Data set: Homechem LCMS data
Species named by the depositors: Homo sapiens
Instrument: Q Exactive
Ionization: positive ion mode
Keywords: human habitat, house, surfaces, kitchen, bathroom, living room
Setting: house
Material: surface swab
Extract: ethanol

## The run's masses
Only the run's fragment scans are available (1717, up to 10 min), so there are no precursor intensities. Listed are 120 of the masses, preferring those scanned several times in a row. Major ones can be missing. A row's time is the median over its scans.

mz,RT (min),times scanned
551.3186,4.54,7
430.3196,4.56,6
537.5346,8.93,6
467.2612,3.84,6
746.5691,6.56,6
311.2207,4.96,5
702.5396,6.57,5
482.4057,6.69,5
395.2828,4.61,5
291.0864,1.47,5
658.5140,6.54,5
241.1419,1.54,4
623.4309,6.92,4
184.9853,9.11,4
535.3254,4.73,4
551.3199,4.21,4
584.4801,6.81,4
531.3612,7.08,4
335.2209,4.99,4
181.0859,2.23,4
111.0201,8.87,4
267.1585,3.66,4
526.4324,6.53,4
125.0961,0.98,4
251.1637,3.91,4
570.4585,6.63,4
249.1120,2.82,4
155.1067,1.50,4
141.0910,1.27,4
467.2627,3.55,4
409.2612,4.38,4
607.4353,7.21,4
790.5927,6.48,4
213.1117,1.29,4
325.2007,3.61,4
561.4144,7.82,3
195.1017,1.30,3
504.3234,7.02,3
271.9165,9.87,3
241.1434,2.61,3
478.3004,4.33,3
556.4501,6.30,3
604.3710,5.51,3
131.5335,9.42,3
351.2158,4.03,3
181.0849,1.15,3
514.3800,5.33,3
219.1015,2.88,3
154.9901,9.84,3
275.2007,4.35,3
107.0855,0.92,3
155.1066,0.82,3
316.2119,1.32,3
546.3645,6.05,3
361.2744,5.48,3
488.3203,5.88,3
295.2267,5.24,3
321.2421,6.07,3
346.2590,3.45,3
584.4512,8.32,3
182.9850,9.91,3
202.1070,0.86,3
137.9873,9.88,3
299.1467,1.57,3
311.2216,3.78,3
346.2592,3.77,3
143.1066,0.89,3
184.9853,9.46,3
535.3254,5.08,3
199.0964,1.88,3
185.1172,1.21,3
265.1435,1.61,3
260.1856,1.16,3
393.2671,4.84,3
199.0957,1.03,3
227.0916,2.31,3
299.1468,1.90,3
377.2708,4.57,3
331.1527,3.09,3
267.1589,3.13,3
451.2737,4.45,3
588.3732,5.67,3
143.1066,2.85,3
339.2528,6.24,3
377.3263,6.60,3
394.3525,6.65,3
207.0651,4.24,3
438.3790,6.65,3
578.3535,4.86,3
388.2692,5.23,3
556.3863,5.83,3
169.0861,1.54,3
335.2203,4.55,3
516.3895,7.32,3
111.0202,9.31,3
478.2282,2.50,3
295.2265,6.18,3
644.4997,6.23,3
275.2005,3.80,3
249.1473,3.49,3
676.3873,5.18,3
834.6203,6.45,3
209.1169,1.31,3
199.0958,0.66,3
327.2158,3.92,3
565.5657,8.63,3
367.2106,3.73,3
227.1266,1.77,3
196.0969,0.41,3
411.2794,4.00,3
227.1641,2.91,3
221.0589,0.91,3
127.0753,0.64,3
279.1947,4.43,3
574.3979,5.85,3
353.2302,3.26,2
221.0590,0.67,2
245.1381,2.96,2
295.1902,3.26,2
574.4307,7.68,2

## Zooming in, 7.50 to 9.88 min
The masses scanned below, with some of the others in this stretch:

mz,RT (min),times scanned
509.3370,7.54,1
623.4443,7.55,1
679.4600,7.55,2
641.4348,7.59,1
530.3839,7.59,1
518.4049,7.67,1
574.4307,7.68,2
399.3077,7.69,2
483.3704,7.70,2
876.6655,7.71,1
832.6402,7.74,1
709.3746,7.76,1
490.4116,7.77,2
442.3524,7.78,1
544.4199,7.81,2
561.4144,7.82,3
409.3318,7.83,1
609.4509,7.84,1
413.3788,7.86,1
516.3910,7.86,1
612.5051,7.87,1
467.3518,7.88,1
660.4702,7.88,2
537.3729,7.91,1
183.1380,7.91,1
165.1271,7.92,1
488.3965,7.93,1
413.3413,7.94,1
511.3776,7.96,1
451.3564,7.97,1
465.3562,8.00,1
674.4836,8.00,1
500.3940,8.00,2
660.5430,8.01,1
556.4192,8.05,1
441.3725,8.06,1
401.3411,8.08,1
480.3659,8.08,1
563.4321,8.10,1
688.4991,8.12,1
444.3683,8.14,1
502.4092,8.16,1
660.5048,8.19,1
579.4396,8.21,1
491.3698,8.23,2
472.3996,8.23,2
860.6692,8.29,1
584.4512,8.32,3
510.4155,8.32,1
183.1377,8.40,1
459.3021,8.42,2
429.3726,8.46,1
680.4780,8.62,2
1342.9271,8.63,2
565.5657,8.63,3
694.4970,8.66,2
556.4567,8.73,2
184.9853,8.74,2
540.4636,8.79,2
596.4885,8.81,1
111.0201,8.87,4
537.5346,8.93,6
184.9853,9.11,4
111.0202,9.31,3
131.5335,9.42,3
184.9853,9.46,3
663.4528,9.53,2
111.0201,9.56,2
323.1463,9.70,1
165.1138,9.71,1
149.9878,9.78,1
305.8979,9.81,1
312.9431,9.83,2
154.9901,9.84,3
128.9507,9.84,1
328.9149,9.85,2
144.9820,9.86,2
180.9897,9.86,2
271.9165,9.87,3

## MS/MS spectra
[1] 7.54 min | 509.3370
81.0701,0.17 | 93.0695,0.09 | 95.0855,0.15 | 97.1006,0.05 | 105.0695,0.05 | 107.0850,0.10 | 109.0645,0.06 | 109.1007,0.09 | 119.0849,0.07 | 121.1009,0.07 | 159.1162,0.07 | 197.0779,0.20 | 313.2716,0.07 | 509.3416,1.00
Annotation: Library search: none. No formula scored well. By mass alone: 159.1162 C12H15+, 119.0849 C9H11+, 109.1007 C8H13+, 107.0850 C8H11+, 105.0695 C8H9+, 97.1006 C7H13+, 95.0855 C7H11+, 93.0695 C7H9+, 81.0701 C6H9+.

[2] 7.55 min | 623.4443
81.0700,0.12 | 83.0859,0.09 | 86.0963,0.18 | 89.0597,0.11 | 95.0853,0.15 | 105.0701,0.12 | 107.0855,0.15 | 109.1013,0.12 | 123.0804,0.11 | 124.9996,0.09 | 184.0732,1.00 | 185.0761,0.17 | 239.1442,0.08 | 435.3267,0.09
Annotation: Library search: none. No formula scored well. By mass alone: 109.1013 C8H13+, 107.0855 C8H11+, 105.0701 C8H9+, 95.0853 C7H11+, 89.0597 C4H9O2+, 86.0963 C5H12N+, 83.0859 C6H11+, 81.0700 C6H9+.

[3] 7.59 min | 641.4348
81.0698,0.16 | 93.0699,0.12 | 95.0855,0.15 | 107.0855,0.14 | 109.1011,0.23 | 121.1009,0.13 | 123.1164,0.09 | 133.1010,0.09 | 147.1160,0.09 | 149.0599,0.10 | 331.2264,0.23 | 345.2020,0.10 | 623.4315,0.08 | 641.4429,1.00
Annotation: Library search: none. No formula scored well. By mass alone: 147.1160 C11H15+, 123.1164 C9H15+, 109.1011 C8H13+, 107.0855 C8H11+, 95.0855 C7H11+, 93.0699 C7H9+, 81.0698 C6H9+.

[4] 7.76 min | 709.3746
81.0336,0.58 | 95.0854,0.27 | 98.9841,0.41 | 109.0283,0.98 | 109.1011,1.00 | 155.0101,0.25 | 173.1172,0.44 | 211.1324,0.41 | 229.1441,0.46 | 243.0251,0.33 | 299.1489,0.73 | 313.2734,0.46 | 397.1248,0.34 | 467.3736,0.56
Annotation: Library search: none. No formula scored well. By mass alone: 173.1172 C9H17O3+, 109.1011 C8H13+, 109.0283 C6H5O2+, 95.0854 C7H11+, 81.0336 C5H5O+.

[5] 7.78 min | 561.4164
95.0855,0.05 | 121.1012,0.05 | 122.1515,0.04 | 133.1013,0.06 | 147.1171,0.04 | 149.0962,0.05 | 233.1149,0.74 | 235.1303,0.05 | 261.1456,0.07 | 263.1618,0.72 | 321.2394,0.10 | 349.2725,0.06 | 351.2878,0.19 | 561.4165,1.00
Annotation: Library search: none. No formula scored well. By mass alone: 149.0962 C10H13O+, 147.1171 C11H15+, 95.0855 C7H11+.

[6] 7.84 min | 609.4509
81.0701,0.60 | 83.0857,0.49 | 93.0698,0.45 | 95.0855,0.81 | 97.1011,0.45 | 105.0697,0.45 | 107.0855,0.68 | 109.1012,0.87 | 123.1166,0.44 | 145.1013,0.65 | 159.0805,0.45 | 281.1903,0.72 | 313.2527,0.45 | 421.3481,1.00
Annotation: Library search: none. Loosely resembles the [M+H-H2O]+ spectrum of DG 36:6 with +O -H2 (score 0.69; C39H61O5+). Ranked ion formulas (unconfirmed): C39H61O5+, score 0.77. Top candidate: [M+H]+ of C39H60O5. Under C39H61O5+: assigned ions: 421.3481 C30H45O+, 313.2527 C22H33O+, 281.1903 C20H25O+, 159.0805 C11H11O+, 123.1166 C9H15+, 109.1012 C8H13+, 107.0855 C8H11+, 105.0697 C8H9+, 97.1011 C7H13+, 95.0855 C7H11+, 93.0698 C7H9+, 83.0857 C6H11+, 81.0701 C6H9+.

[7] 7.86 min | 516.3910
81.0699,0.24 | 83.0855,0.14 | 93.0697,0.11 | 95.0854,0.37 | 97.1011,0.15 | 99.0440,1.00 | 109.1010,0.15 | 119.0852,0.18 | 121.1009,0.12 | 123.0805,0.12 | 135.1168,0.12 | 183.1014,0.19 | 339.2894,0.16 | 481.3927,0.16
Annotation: Ion formula probably C28H54NO7+.
Peaks: 81.0699 C6H9+ | 83.0855 C6H11+ | 93.0697 C7H9+ | 95.0854 C7H11+ | 97.1011 C7H13+ | 99.0440 C5H7O2+ | 109.1010 C8H13+ | 119.0852 C9H11+ | 135.1168 C10H15+ | 183.1014 C10H15O3+ | 339.2894 C21H39O3+ loss of C7H15NO4

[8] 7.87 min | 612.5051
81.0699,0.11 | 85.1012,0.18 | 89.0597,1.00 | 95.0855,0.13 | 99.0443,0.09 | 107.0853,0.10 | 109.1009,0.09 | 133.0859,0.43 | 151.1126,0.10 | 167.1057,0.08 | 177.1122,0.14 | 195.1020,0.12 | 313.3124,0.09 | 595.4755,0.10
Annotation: Ion formula probably C32H70NO9+. (p = 0.56).
Peaks: 81.0699 C6H9+ | 85.1012 C6H13+ | 95.0855 C7H11+ | 99.0443 C5H7O2+ | 107.0853 C8H11+ | 109.1009 C8H13+ | 151.1126 C10H15O+ | 167.1057 C10H15O2+ | 195.1020 C11H15O3+ | 595.4755 C32H67O9+ loss of NH3
Chance of each structure for C32H66O9 [M+NH4]+: CCCCCCCCCCCCCCCCOCCOCCOCCOCCOCCOCCOCCOCCO, p=0.43 | something else, p=0.57

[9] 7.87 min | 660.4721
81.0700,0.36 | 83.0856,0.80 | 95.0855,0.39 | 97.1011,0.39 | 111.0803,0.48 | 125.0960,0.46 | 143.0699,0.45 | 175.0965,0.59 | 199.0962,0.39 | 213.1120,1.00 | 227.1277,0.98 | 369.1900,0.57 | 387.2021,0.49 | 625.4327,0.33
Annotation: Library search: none. No formula scored well. Mass differences fit H2O + NH3 to 625.4327. By mass alone: 111.0803 C7H11O+, 97.1011 C7H13+, 95.0855 C7H11+, 83.0856 C6H11+, 81.0700 C6H9+.

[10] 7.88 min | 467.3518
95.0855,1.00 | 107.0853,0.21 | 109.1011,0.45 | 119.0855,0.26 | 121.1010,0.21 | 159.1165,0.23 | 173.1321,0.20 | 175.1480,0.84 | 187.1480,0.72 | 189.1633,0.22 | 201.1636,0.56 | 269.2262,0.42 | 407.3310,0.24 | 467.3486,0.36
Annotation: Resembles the [M+H]+ spectrum of methyl betulonate (C=C(C)C1CCC2(C(=O)OC)CCC3(C)C(CCC4C5(C)CCC(=O)C(C)(C)C5CCC43C)C12, m/z 469.3676); the precursor differs by -H2. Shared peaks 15, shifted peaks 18. Ion C31H47O3+, neutral C31H46O3. The scaffold is a hypothesis.
Peaks: 95.0855 C7H11+ | 107.0853 C8H11+ | 109.1011 C8H13+ | 119.0855 C9H11+ | 159.1165 C12H15+ | 173.1321 C13H17+ | 175.1480 C13H19+ | 187.1480 C14H19+ | 189.1633 C14H21+ | 201.1636 C15H21+ | 407.3310 C29H43O+ loss of C2H4O2 | 467.3486 C31H47O3+ precursor

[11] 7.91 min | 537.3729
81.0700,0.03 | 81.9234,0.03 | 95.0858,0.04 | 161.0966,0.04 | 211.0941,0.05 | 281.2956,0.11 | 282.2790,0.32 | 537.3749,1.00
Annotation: Ion formula probably C29H54NaO7+. Another ion of the same compound would help confirm this.

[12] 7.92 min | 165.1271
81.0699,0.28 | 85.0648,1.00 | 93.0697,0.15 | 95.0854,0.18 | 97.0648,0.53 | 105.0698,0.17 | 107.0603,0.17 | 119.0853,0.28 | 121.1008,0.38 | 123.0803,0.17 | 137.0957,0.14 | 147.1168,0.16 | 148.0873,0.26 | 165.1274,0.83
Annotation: Ion formula C11H17O+; adduct and structure open. (p = 1.00).
Peaks: 81.0699 C6H9+ loss of C5H8O | 85.0648 C5H9O+ loss of C6H8 | 93.0697 C7H9+ loss of C4H8O | 95.0854 C7H11+ loss of C4H6O | 97.0648 C6H9O+ loss of C5H8 | 105.0698 C8H9+ loss of C3H8O | 119.0853 C9H11+ loss of C2H6O | 137.0957 C9H13O+ loss of C2H4 | 147.1168 C11H15+ loss of H2O | 165.1274 C11H17O+ precursor

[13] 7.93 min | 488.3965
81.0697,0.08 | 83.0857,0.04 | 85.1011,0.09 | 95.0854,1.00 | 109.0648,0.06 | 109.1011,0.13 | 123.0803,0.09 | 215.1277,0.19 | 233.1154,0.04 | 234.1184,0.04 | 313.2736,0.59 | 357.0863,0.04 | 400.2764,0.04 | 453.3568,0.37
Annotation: Ion formula probably C27H54NO6+.
Peaks: 81.0697 C6H9+ | 85.1011 C6H13+ | 95.0854 C7H11+ | 109.0648 C7H9O+ | 109.1011 C8H13+ | 215.1277 C11H19O4+ | 313.2736 C19H37O3+ loss of C8H17NO3 | 453.3568 C27H49O5+ loss of H2O + NH3

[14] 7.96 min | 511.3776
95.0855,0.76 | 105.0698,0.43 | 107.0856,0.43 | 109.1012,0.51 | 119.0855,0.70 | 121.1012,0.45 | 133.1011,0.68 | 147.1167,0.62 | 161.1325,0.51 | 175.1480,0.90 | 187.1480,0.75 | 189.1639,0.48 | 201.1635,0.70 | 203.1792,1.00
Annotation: Ion formula C33H51O4+; adduct and structure open. (p = 1.00).
Peaks: 95.0855 C7H11+ | 105.0698 C8H9+ | 107.0856 C8H11+ | 109.1012 C8H13+ | 119.0855 C9H11+ | 147.1167 C11H15+ | 161.1325 C12H17+ | 175.1480 C13H19+ | 187.1480 C14H19+ | 189.1639 C14H21+ | 201.1635 C15H21+ | 203.1792 C15H23+

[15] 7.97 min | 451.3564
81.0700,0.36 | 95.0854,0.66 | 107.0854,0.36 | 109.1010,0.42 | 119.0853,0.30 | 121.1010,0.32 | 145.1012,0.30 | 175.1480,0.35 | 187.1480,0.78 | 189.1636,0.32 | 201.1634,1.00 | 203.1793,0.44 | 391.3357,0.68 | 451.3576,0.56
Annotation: Ion formula C31H47O2+; adduct and structure open. (p = 1.00). Class: Prenol lipids.
Peaks: 81.0700 C6H9+ | 95.0854 C7H11+ | 107.0854 C8H11+ | 109.1010 C8H13+ | 119.0853 C9H11+ | 175.1480 C13H19+ | 187.1480 C14H19+ | 189.1636 C14H21+ | 201.1634 C15H21+ | 203.1793 C15H23+ | 391.3357 C29H43+ loss of C2H4O2 | 451.3576 C31H47O2+ precursor

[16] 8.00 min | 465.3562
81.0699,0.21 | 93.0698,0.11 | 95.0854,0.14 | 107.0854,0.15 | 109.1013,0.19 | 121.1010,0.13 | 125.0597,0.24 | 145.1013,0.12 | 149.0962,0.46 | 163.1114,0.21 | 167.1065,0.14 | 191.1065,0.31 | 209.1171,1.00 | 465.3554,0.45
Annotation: C28H49O5+; most likely C28H48O5 as [M+H]+. No structure assigned. This scan alone may not settle the call. (p = 0.71).
Peaks: 81.0699 C6H9+ | 93.0698 C7H9+ | 95.0854 C7H11+ | 107.0854 C8H11+ | 109.1013 C8H13+ | 125.0597 C7H9O2+ | 149.0962 C10H13O+ | 163.1114 C11H15O+ | 167.1065 C10H15O2+ | 191.1065 C12H15O2+ | 209.1171 C12H17O3+ | 465.3554 C28H49O5+ precursor

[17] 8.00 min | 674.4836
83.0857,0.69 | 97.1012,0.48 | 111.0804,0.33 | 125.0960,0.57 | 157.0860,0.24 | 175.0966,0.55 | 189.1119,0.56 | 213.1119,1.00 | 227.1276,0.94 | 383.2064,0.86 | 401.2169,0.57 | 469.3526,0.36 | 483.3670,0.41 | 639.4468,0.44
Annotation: Ion formula probably C36H68NO10+.
Peaks: 83.0857 C6H11+ | 97.1012 C7H13+ | 111.0804 C7H11O+ | 157.0860 C8H13O3+ | 175.0966 C8H15O4+ | 189.1119 C9H17O4+ | 213.1119 C11H17O4+ | 227.1276 C12H19O4+ | 401.2169 C20H33O8+ | 469.3526 C27H49O6+ | 483.3670 C28H51O6+ loss of C8H17NO4 | 639.4468 C36H63O9+ loss of H2O + NH3

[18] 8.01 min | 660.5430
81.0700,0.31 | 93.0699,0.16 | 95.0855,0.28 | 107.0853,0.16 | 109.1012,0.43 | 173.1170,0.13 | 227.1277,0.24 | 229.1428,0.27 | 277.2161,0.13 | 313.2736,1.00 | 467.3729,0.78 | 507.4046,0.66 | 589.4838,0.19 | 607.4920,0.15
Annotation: Ion formula probably C37H74NO8+. Another ion of the same compound would help confirm this. (p = 0.60).
Peaks: 81.0700 C6H9+ | 93.0699 C7H9+ | 95.0855 C7H11+ | 107.0853 C8H11+ | 109.1012 C8H13+ | 173.1170 C9H17O3+ | 227.1277 C12H19O4+ | 229.1428 C12H21O4+ | 277.2161 C18H29O2+ | 313.2736 C19H37O3+ | 589.4838 C37H65O5+ | 607.4920 C37H67O6+ loss of 2 H2O + NH3

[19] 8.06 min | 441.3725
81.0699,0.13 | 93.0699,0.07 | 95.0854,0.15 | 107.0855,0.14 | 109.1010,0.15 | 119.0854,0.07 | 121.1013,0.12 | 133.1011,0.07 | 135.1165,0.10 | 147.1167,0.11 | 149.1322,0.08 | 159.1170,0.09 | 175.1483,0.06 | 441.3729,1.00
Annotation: C30H49O2+; most likely C30H48O2 as [M+H]+. No structure assigned. (p = 0.80). Class: Prenol lipids.
Peaks: 81.0699 C6H9+ | 93.0699 C7H9+ | 95.0854 C7H11+ | 107.0855 C8H11+ | 109.1010 C8H13+ | 119.0854 C9H11+ | 135.1165 C10H15+ | 147.1167 C11H15+ | 149.1322 C11H17+ | 159.1170 C12H15+ | 175.1483 C13H19+ | 441.3729 C30H49O2+ precursor
Chance of each structure for C30H48O2 [M+H]+: allobetulone, CC1(C)CCC23CCC4(C)C(CCC5C6(C)CCC(=O)C(C)(C)C6CCC54C)C2C1OC3, p=0.08 | Canophyllal, CC1C(=O)CCC2C1(C)CCC1C2(C)CCC2(C)C3CC(C)(C)CCC3(C=O)CCC12C, p=0.06 | something else, p=0.86

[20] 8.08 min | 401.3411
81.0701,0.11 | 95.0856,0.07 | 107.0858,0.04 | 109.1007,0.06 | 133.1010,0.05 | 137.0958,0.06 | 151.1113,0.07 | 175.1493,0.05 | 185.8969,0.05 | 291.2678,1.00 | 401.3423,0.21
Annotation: Ion formula C27H45O2+; adduct and structure open. (p = 0.99).
Peaks: 81.0701 C6H9+ | 95.0856 C7H11+ | 107.0858 C8H11+ | 109.1007 C8H13+ | 137.0958 C9H13O+ | 151.1113 C10H15O+ | 291.2678 C20H35O+ loss of C7H10O | 401.3423 C27H45O2+ precursor

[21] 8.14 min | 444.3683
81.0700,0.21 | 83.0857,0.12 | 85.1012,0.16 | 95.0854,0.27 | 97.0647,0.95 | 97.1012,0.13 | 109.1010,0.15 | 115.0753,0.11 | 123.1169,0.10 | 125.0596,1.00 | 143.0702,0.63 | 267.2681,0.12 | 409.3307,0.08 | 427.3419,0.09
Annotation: C25H50NO5+; most likely C25H46O5 as [M+NH4]+. No structure assigned. (p = 0.99). Class: Fatty Acyls.
Peaks: 81.0700 C6H9+ | 83.0857 C6H11+ | 85.1012 C6H13+ | 95.0854 C7H11+ | 97.0647 C6H9O+ | 97.1012 C7H13+ | 109.1010 C8H13+ | 115.0753 C6H11O2+ | 123.1169 C9H15+ | 125.0596 C7H9O2+ | 143.0702 C7H11O3+ | 267.2681 C18H35O+ loss of C7H15NO4 | 409.3307 C25H45O4+ loss of H2O + NH3 | 427.3419 C25H47O5+ loss of NH3

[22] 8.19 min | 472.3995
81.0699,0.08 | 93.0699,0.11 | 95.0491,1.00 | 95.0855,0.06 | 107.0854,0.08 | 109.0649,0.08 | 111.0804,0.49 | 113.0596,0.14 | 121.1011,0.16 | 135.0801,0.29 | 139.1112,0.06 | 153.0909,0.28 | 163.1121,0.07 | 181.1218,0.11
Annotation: Ion formula probably C25H55NNaO5+. Another ion of the same compound would help confirm this. (p = 0.59).
Peaks: 81.0699 C6H9+ | 93.0699 C7H9+ | 95.0491 C6H7O+ | 95.0855 C7H11+ | 107.0854 C8H11+ | 109.0649 C7H9O+ | 111.0804 C7H11O+ | 113.0596 C6H9O2+ | 139.1112 C9H15O+ | 153.0909 C9H13O2+ | 163.1121 C11H15O+ | 181.1218 C11H17O2+

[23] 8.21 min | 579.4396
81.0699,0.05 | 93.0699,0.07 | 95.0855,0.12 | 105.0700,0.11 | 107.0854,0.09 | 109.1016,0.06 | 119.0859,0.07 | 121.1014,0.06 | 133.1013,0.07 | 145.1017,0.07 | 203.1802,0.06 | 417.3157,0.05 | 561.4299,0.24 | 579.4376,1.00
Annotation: Ion formula C38H59O4+; adduct and structure open. (p = 0.98).
Peaks: 81.0699 C6H9+ | 93.0699 C7H9+ | 95.0855 C7H11+ | 105.0700 C8H9+ | 107.0854 C8H11+ | 109.1016 C8H13+ | 119.0859 C9H11+ | 203.1802 C15H23+ | 417.3157 C30H41O+ loss of C8H18O3 | 561.4299 C38H57O3+ loss of H2O | 579.4376 C38H59O4+ precursor

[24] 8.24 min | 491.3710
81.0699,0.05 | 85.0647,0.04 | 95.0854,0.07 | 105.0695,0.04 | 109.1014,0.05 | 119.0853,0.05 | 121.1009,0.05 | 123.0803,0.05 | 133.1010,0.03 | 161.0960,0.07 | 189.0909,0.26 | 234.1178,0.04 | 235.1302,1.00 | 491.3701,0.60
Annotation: C28H52NaO5+; most likely C28H52O5 as [M+Na]+. No structure assigned. (p = 0.92).
Peaks: 81.0699 C6H9+ | 85.0647 C5H9O+ | 95.0854 C7H11+ | 105.0695 C8H9+ | 109.1014 C8H13+ | 119.0853 C9H11+ | 161.0960 C11H13O+ | 189.0909 C12H13O2+ | 235.1302 C12H20NaO3+ | 491.3701 C28H52NaO5+ precursor

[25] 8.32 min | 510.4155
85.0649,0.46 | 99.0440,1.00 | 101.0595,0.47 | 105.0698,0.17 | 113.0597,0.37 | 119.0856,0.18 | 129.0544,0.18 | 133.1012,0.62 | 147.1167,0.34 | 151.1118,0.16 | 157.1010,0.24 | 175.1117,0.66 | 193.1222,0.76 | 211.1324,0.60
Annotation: Ion formula C30H56NO5+; adduct and structure open. (p = 0.98).
Peaks: 85.0649 C5H9O+ | 99.0440 C5H7O2+ | 101.0595 C5H9O2+ | 105.0698 C8H9+ | 113.0597 C6H9O2+ | 119.0856 C9H11+ | 129.0544 C6H9O3+ | 147.1167 C11H15+ | 151.1118 C10H15O+ | 157.1010 C12H13+ | 175.1117 C12H15O+ | 193.1222 C12H17O2+ | 211.1324 C12H19O3+

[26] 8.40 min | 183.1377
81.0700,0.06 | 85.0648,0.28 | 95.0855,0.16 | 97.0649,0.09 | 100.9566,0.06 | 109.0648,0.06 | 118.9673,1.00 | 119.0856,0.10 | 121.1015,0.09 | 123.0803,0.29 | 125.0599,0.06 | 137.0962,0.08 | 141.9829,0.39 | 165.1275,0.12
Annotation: Ion formula C11H19O2+; adduct and structure open. Much of the strong signal is not assigned to this ion.

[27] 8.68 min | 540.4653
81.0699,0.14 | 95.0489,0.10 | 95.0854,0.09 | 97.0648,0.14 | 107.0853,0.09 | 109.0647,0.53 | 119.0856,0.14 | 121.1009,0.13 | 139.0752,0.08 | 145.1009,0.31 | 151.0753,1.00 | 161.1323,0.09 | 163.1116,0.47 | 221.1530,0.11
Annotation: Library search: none. No formula scored well. By mass alone: 163.1116 C11H15O+, 161.1323 C12H17+, 119.0856 C9H11+, 109.0647 C7H9O+, 107.0853 C8H11+, 97.0648 C6H9O+, 95.0854 C7H11+, 81.0699 C6H9+.

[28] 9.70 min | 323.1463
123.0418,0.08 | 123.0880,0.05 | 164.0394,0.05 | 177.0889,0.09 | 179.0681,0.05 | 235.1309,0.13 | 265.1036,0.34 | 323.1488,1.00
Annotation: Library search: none. Ranked ion formulas (unconfirmed): C15H24NaO6+, score 0.17. Mass differences fit C6H10O4 to 177.0889.

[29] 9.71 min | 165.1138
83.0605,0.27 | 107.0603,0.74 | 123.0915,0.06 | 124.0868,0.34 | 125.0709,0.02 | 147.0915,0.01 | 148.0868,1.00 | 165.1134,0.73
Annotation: Ion formula C8H13N4+; adduct and structure open. (p = 1.00).
Peaks: 83.0605 C4H7N2+ loss of C4H6N2 | 107.0603 C6H7N2+ loss of C2H6N2 | 124.0868 C6H10N3+ loss of C2H3N | 148.0868 C8H10N3+ loss of NH3 | 165.1134 C8H13N4+ precursor

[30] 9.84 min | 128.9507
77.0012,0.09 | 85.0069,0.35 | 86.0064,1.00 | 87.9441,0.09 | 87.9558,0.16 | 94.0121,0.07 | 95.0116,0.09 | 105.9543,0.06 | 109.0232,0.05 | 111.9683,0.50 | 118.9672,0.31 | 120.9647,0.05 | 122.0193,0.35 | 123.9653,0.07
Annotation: Likely inorganic or metal-containing ion. This scan alone may not settle the call. (p = 0.78)

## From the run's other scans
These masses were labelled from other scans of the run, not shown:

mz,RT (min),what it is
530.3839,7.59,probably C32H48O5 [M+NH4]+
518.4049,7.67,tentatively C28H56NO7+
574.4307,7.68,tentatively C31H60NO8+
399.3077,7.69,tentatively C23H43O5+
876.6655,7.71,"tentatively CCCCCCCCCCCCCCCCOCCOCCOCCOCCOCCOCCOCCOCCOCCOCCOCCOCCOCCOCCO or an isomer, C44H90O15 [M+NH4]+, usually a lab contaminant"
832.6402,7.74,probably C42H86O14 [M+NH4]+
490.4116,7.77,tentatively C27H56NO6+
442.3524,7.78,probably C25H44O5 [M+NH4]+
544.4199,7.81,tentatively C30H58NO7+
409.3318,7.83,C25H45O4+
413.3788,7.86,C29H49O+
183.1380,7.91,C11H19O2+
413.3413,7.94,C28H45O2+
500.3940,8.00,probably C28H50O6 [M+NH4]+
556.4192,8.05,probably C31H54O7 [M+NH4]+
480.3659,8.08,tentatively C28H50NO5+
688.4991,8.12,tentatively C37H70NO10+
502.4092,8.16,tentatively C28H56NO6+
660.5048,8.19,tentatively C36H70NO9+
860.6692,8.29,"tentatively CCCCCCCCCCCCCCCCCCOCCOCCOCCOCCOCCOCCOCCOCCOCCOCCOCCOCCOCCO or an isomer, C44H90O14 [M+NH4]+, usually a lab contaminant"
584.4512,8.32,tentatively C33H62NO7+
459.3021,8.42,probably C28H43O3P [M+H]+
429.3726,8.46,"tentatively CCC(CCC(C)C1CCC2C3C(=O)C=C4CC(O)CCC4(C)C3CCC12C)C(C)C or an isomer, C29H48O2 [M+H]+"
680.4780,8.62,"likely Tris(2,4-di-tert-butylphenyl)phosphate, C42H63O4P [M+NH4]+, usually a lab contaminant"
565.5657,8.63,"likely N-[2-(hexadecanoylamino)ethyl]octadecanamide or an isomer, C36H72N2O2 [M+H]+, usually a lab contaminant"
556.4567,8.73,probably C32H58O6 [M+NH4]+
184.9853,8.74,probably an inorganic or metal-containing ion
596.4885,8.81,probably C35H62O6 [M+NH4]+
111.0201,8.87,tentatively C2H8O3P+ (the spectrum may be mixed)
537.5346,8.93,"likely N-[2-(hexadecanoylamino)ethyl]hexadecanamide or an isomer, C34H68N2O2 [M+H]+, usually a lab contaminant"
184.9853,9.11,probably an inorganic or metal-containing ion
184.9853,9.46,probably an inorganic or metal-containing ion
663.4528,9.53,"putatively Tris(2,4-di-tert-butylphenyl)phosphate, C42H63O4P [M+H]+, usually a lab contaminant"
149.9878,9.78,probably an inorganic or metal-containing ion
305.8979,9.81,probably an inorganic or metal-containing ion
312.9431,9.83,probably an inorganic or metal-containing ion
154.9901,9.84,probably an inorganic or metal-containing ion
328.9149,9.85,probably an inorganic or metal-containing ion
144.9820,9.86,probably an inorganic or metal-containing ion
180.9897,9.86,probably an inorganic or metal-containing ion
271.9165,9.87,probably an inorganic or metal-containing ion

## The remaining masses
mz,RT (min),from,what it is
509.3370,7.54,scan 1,unknown
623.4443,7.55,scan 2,unknown
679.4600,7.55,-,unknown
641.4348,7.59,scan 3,unknown
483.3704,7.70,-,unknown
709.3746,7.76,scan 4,unknown
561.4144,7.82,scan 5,unknown
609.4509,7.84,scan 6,unknown
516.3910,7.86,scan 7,tentatively C28H54NO7+
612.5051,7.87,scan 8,tentatively C32H70NO9+
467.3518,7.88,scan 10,probably C31H46O3 [M+H]+
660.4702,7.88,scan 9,unknown
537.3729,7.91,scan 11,tentatively C29H54NaO7+
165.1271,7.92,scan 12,C11H17O+
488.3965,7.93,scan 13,tentatively C27H54NO6+
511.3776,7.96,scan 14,C33H51O4+
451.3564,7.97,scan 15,C31H47O2+
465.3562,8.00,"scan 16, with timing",probably [M+H-H2O]+ of the molecule that gives 500.3940 (C28H50O6)
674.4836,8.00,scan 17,tentatively C36H68NO10+
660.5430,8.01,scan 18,tentatively C37H74NO8+
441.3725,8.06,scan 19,probably C30H48O2 [M+H]+
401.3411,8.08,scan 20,C27H45O2+
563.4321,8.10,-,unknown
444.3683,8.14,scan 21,probably C25H46O5 [M+NH4]+
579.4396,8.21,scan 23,C38H59O4+
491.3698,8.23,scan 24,probably C28H52O5 [M+Na]+
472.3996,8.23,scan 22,tentatively C25H55NNaO5+
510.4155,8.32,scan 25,C30H56NO5+
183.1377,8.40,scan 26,probably C11H19O2+ (the spectrum may be mixed)
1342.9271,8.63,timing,"probably [2M+NH4]+ of the molecule that gives 680.4780 (likely Tris(2,4-di-tert-butylphenyl)phosphate), usually a lab contaminant"
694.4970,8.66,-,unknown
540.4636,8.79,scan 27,unknown
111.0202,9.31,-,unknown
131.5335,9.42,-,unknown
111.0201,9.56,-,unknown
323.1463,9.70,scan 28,unknown
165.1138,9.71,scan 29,C8H13N4+
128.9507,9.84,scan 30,probably an inorganic or metal-containing ion

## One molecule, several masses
- At 8.00 min, 2 masses probably come from one molecule, C28H50O6: 500.3940 [M+NH4]+ and 465.3562 [M+H-H2O]+.
- At 8.62 min, 2 masses probably come from one molecule, likely Tris(2,4-di-tert-butylphenyl)phosphate (C42H63O4P), usually a lab contaminant: 680.4780 [M+NH4]+ and 1342.9271 [2M+NH4]+.